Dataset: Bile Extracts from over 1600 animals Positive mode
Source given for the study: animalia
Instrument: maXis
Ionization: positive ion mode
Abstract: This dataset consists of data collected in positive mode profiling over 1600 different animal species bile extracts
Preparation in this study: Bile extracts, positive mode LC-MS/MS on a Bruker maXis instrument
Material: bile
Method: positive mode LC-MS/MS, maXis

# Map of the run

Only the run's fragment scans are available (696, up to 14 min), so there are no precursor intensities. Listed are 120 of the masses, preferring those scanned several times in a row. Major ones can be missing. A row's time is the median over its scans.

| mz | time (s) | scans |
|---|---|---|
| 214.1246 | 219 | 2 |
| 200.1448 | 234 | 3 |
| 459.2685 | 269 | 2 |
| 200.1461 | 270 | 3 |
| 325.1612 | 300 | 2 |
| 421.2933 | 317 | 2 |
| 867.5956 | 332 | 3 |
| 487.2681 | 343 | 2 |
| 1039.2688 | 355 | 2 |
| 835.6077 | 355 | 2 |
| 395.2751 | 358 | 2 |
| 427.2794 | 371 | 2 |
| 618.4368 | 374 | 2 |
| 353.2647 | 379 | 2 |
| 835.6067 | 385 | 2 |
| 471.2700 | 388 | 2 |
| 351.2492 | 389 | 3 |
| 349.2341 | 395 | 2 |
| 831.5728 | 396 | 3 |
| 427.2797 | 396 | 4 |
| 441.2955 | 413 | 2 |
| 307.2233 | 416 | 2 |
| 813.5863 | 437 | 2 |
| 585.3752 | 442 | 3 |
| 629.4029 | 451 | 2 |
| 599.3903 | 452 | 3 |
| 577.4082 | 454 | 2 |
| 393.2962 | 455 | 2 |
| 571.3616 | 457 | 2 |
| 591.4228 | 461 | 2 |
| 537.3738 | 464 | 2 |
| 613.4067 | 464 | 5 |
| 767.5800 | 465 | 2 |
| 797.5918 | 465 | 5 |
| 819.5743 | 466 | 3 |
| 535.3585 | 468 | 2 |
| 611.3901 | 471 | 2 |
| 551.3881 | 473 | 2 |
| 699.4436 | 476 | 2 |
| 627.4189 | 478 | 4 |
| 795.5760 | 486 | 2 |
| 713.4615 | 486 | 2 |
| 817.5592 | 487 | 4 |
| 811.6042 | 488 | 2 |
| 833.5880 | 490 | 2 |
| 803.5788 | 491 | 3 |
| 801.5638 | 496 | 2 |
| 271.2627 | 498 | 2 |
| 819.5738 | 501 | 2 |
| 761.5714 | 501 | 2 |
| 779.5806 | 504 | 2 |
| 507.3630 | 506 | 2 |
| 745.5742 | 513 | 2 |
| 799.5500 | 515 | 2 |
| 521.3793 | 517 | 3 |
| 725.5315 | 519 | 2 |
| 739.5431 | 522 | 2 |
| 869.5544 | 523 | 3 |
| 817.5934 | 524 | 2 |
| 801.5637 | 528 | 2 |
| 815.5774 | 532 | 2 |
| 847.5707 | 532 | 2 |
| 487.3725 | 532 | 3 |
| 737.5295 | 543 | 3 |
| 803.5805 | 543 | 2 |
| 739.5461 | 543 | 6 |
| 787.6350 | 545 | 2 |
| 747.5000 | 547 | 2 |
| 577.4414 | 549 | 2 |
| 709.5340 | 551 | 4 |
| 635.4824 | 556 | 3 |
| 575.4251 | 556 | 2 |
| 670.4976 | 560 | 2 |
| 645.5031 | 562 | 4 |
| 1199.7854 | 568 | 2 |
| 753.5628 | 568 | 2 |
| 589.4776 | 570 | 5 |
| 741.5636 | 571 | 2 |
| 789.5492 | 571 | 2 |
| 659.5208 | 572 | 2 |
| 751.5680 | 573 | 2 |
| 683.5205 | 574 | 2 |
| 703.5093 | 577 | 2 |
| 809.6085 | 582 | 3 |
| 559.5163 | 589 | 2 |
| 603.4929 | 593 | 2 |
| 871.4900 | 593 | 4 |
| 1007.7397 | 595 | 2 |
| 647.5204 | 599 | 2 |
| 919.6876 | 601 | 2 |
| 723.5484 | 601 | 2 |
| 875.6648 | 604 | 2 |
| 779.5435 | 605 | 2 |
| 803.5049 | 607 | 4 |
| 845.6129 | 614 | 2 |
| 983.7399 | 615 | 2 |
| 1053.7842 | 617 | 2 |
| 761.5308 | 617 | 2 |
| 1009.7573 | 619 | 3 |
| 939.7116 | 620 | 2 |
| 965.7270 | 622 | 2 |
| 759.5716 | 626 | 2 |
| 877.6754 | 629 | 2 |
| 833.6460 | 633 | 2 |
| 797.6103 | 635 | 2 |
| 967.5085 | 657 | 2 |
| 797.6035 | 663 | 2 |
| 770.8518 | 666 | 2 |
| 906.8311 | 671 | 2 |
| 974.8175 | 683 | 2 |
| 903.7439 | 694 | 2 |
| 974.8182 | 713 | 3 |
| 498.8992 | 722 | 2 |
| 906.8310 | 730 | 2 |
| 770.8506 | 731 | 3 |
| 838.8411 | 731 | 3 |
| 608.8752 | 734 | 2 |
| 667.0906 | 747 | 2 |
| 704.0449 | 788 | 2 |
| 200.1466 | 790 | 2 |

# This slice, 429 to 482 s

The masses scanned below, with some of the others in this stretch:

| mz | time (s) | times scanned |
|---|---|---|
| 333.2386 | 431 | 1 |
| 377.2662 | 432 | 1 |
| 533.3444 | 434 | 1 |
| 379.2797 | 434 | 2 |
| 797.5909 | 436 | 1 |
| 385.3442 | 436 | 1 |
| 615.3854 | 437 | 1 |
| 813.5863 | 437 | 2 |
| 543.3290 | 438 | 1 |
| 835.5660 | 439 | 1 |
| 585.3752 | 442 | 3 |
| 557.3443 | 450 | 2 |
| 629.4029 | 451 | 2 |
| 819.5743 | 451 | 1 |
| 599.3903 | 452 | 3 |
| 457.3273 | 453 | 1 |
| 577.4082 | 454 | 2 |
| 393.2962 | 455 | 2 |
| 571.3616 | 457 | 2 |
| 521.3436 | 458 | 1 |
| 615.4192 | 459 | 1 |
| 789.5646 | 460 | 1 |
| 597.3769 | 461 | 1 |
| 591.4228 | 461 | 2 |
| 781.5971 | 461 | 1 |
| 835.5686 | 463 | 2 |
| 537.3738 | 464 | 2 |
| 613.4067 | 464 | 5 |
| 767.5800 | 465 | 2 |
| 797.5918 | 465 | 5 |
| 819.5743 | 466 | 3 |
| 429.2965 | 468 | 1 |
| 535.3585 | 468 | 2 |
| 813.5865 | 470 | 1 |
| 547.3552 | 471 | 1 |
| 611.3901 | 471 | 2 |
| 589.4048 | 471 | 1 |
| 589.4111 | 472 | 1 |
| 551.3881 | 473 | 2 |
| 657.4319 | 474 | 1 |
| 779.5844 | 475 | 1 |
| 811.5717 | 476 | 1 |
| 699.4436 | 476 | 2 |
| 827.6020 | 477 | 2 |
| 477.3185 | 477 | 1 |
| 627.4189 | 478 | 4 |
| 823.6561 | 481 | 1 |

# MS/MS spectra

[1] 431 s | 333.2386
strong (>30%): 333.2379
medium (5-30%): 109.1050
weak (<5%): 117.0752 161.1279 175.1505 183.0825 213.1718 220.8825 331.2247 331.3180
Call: Tentative composition C19H34NaO3+. This ion alone may not settle the call.

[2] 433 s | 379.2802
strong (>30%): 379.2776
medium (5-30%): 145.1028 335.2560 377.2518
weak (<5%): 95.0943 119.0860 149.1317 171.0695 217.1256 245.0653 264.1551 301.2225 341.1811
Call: Ion formula C21H40NaO4+; adduct and structure open. This ion alone may not settle the call.

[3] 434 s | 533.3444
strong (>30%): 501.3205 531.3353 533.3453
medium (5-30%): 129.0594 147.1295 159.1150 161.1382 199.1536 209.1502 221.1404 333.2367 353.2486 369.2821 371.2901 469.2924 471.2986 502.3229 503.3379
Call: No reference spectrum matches. Formula: undetermined. Mass differences fit CH2O to 503.3379, CH4O to 501.3205, C6H10O5 to 371.2901. Small ions: 161.1382 C6H17N4O+.

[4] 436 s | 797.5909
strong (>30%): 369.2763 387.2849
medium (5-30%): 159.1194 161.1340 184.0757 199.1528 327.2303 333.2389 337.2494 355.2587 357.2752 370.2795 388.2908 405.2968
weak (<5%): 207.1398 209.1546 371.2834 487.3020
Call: Tentative composition C49H81O8+. Estimated probability 0.80. Class: Steroids and steroid derivatives.
Peak assignments:
  209.1546 = C13H21O2+
  327.2303 = C22H31O2+
  333.2389 = C21H33O3+
  337.2494 = C24H33O+
  357.2752 = C24H37O2+
  369.2763 = C25H37O2+
  387.2849 = C25H39O3+
  405.2968 = C25H41O4+
  487.3020 = C29H43O6+
Structure candidates for C49H80O8 [M+H]+, most likely first:
  CC(CCC(=O)OCOC(=O)CCC(C)C1CCC2C3C(O)CC4CC(O)CCC4(C)C3CCC12C)C1CCC2C3C(O)CC4CC(O)CCC4(C)C3CCC12C (0.21)
  CC(CCC(=O)OCOC(=O)CCC(C)C1CCC2C3CCC4CC(O)CCC4(C)C3CC(O)C12C)C1CCC2C3CCC4CC(O)CCC4(C)C3CC(O)C12C (0.04)
  not listed (0.75)

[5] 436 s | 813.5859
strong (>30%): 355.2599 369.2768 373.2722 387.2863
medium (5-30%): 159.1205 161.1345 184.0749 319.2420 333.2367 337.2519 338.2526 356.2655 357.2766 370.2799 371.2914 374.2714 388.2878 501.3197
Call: Likely formula C49H80O9 ([M+H]+, ion C49H81O9+). Estimated probability 0.85. Class: Steroids and steroid derivatives.
Peak assignments:
  319.2420 = C24H31+
  337.2519 = C24H33O+
  355.2599 = C24H35O2+
  357.2766 = C24H37O2+
  369.2768 = C25H37O2+
  371.2914 = C25H39O2+
  373.2722 = C24H37O3+
  387.2863 = C25H39O3+
  501.3197 = C30H45O6+
Structure candidates for C49H80O9 [M+H]+, most likely first:
  COC(=O)CCC(C)C1CCC2C3C(O)CC4CC(OC(=O)CCC(C)C5CCC6C7C(O)CC8CC(O)CCC8(C)C7CC(O)C56C)CCC4(C)C3CC(O)C12C (0.06)
  CCCC(C)C1CCC2C3C(O)CC4(C(=O)OC5CCC6(C)C(C5)CC(O)C5C6CC(O)C6(C)C(C(C)CCC(=O)O)CCC56)CC(O)CCC4(C)C3CC(O)C12C (0.04)
  not listed (0.90)

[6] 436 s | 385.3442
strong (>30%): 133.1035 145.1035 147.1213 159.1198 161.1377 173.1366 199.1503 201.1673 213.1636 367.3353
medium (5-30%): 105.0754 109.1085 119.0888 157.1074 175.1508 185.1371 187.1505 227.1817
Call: Ion formula C27H45O+; adduct and structure open. Much of the strong signal is not assigned to this ion.

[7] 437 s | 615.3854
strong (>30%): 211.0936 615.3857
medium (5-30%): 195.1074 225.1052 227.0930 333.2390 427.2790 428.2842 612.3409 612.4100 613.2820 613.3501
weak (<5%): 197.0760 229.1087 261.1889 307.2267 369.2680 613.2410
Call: Tentative composition C34H56NaO8+. Estimated probability 0.53.
Peak assignments:
  211.0936 = C9H16NaO4+
  227.0930 = C11H15O5+
  229.1087 = C11H17O5+
  427.2790 = C25H40NaO4+ (loss of C9H16O4)
  615.3857 = C34H56NaO8+ precursor

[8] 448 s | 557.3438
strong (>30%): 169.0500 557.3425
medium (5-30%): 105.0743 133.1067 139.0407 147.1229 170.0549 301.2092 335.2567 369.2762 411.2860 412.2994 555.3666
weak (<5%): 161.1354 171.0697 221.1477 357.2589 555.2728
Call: Tentative composition C31H50NaO7+. Estimated probability 0.55.
Peak assignments:
  169.0500 = C8H9O4+
  411.2860 = C25H40NaO3+ (loss of C6H10O4)
  557.3425 = C31H50NaO7+ precursor

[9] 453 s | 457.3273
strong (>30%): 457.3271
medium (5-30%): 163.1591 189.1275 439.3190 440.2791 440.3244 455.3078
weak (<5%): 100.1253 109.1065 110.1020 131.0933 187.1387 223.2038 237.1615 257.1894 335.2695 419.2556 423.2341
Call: Tentative composition C27H46NaO4+. This ion alone may not settle the call.

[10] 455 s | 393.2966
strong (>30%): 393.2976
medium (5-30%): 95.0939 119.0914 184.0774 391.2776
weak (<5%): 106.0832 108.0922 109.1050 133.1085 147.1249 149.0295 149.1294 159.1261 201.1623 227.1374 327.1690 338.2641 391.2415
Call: Tentative composition C24H41O4+. This scan alone may not settle the call.

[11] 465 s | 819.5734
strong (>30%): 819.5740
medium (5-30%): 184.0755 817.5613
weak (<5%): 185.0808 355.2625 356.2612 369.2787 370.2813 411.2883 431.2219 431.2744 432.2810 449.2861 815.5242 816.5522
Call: Tentative composition C47H81NO8P+. The selected precursor is its M+1 isotope peak. Estimated probability 0.66.

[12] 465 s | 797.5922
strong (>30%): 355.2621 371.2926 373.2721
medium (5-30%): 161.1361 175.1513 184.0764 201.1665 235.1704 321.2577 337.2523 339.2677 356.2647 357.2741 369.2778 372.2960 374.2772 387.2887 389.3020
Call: Tentative composition C49H81O8+. Estimated probability 0.70. Class: Steroids and steroid derivatives.
Peak assignments:
  235.1704 = C15H23O2+
  321.2577 = C24H33+
  337.2523 = C24H33O+
  339.2677 = C24H35O+
  355.2621 = C24H35O2+
  369.2778 = C25H37O2+
  371.2926 = C25H39O2+
  373.2721 = C24H37O3+
  387.2887 = C25H39O3+
  389.3020 = C25H41O3+

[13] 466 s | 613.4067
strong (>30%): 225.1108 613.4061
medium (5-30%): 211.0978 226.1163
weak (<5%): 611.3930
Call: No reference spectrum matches. Candidate ion formulas, none certain: C35H58NaO7+ 0.11.

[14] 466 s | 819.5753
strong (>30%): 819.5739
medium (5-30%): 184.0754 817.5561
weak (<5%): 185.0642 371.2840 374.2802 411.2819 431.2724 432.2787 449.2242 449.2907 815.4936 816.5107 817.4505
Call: Tentative composition C47H81NO8P+. The selected precursor is its M+1 isotope peak.

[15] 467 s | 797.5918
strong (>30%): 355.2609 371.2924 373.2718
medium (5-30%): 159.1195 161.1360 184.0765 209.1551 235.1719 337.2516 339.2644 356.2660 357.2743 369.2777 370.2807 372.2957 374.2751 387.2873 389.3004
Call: Tentative composition C49H81O8+. Estimated probability 0.70. Class: Steroids and steroid derivatives.
Peak assignments:
  209.1551 = C13H21O2+
  337.2516 = C24H33O+
  339.2644 = C24H35O+
  355.2609 = C24H35O2+
  369.2777 = C25H37O2+
  371.2924 = C25H39O2+
  373.2718 = C24H37O3+
  387.2873 = C25H39O3+

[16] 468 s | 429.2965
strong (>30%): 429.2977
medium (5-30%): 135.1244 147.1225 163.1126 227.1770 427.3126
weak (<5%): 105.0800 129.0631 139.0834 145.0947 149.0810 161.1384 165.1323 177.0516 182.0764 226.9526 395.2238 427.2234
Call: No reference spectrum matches. Formula: undetermined. Small ions: 161.1384 C6H17N4O+, 147.1225 C5H15N4O+.

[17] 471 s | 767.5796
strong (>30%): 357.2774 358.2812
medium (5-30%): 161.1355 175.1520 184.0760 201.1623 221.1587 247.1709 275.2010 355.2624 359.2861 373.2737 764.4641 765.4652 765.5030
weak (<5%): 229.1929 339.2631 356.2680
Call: Likely formula C48H78O7 ([M+H]+, ion C48H79O7+). Estimated probability 0.71.
Peak assignments:
  201.1623 = C15H21+
  229.1929 = C17H25+
  247.1709 = C16H23O2+
  275.2010 = C18H27O2+
  355.2624 = C24H35O2+
  357.2774 = C24H37O2+
  373.2737 = C24H37O3+
Structure candidates for C48H78O7 [M+H]+, most likely first:
  CC(CCC(=O)OC1CCC2(C)C(CCC3C2CC(O)C2(C)C(C(C)CCC(=O)O)CCC32)C1)C1CCC2C3CCC4CC(O)CCC4(C)C3CC(O)C12C (0.11)
  CC(CCC(=O)OC1CCC2(C)C(C1)CC(O)C1C2CCC2(C)C(C(C)CCC(=O)O)CCC12)C1CCC2C3C(O)CC4CC(O)CCC4(C)C3CCC12C (0.05)
  not listed (0.84)

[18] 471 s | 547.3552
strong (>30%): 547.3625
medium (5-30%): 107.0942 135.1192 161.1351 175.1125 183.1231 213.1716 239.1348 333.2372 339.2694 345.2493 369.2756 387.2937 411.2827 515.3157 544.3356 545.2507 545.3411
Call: Ion formula C26H54NNaO7P+; adduct and structure open. The selected precursor is its M+1 isotope peak.

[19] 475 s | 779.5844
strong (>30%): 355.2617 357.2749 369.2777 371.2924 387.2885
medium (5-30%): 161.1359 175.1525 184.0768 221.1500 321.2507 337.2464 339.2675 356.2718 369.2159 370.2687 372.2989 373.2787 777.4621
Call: Tentative composition C49H79O7+. Estimated probability 0.69.
Peak assignments:
  339.2675 = C24H35O+
  355.2617 = C24H35O2+
  357.2749 = C24H37O2+
  369.2777 = C25H37O2+
  371.2924 = C25H39O2+
  387.2885 = C25H39O3+

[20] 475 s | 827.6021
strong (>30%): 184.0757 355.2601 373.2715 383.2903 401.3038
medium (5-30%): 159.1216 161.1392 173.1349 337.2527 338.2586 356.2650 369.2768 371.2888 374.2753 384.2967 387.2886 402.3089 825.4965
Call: Tentatively the lipid PC 38:4;O (C46H84NO9P, [M+H]+). The selected precursor is its M+1 isotope peak. Estimated probability 0.66.

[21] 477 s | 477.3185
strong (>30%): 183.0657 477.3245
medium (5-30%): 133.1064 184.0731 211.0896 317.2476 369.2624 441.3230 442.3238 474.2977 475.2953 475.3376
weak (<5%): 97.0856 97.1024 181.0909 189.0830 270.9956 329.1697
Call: Likely formula C26H46O6 ([M+Na]+, ion C26H46NaO6+). This scan alone may not settle the call. Estimated probability 0.84.
Peak assignments:
  97.1024 = C7H13+
  183.0657 = C9H11O4+
  441.3230 = C25H45O6+ (loss of CHNa)

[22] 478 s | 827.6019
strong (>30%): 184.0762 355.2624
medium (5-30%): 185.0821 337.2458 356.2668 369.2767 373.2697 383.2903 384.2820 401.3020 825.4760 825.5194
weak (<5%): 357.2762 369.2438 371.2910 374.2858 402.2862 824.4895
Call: Tentatively the lipid PC 38:4;O (C46H84NO9P, [M+H]+). The selected precursor is its M+1 isotope peak. Estimated probability 0.66.

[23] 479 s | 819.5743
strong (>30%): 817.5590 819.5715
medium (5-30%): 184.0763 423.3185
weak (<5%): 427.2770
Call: Tentative composition C47H81NO8P+. The selected precursor is its M+1 isotope peak.

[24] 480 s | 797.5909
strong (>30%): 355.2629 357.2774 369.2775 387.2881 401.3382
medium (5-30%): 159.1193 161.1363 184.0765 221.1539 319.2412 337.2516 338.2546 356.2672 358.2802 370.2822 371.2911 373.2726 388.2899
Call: Tentative composition C49H81O8+. Estimated probability 0.70.
Peak assignments:
  221.1539 = C14H21O2+
  319.2412 = C24H31+
  337.2516 = C24H33O+
  355.2629 = C24H35O2+
  357.2774 = C24H37O2+
  369.2775 = C25H37O2+
  371.2911 = C25H39O2+
  373.2726 = C24H37O3+
  387.2881 = C25H39O3+
  401.3382 = C27H45O2+

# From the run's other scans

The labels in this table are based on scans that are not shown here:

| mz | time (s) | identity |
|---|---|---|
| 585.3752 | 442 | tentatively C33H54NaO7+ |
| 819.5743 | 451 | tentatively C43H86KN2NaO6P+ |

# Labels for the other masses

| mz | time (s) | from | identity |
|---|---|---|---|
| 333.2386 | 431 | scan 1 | tentatively C19H34NaO3+ |
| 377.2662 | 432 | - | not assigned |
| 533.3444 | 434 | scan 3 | not assigned |
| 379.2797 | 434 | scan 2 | probably C21H40NaO4+ |
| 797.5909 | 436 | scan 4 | tentatively C49H81O8+ |
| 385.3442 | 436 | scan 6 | probably C27H45O+ (the spectrum may be mixed) |
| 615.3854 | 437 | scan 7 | tentatively C34H56NaO8+ |
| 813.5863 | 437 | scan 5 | probably C49H80O9 [M+H]+ |
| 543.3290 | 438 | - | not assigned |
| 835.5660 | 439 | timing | probably [M+Na]+ of the molecule that gives 813.5863 (C49H80O9) |
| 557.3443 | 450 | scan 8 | tentatively C31H50NaO7+ |
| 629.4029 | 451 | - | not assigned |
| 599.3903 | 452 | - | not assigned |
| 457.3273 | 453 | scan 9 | tentatively C27H46NaO4+ |
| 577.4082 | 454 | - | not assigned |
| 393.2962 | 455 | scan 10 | tentatively C24H41O4+ |
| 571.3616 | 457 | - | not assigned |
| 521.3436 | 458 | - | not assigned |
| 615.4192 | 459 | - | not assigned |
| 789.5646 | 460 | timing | probably [M+Na]+ of the molecule that gives 767.5800 (C48H78O7) |
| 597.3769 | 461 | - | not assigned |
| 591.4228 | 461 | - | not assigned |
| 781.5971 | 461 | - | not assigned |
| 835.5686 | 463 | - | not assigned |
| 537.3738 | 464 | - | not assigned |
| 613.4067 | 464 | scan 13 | not assigned |
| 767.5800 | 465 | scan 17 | probably C48H78O7 [M+H]+ |
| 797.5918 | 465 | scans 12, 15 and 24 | tentatively C49H81O8+ |
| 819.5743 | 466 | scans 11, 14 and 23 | perhaps an isotope peak of C47H81NO8P+ |
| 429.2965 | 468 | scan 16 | not assigned |
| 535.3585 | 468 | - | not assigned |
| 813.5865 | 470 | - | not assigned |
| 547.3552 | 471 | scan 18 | perhaps an isotope peak of C26H54NNaO7P+ |
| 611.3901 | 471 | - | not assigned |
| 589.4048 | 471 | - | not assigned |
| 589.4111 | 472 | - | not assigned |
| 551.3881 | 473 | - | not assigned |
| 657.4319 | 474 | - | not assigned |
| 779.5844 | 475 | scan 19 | tentatively C49H79O7+ |
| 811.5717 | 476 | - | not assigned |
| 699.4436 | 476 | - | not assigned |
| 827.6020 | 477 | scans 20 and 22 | perhaps an isotope peak of C46H85NO9P+ |
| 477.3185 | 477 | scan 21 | probably C26H46O6 [M+Na]+ |
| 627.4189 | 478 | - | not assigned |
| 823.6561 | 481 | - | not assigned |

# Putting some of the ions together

- At 437 s, 2 masses probably come from one molecule, C49H80O9: 813.5863 [M+H]+ and 835.5660 [M+Na]+.
- At 465 s, 2 masses probably come from one molecule, C48H78O7: 767.5800 [M+H]+ and 789.5646 [M+Na]+.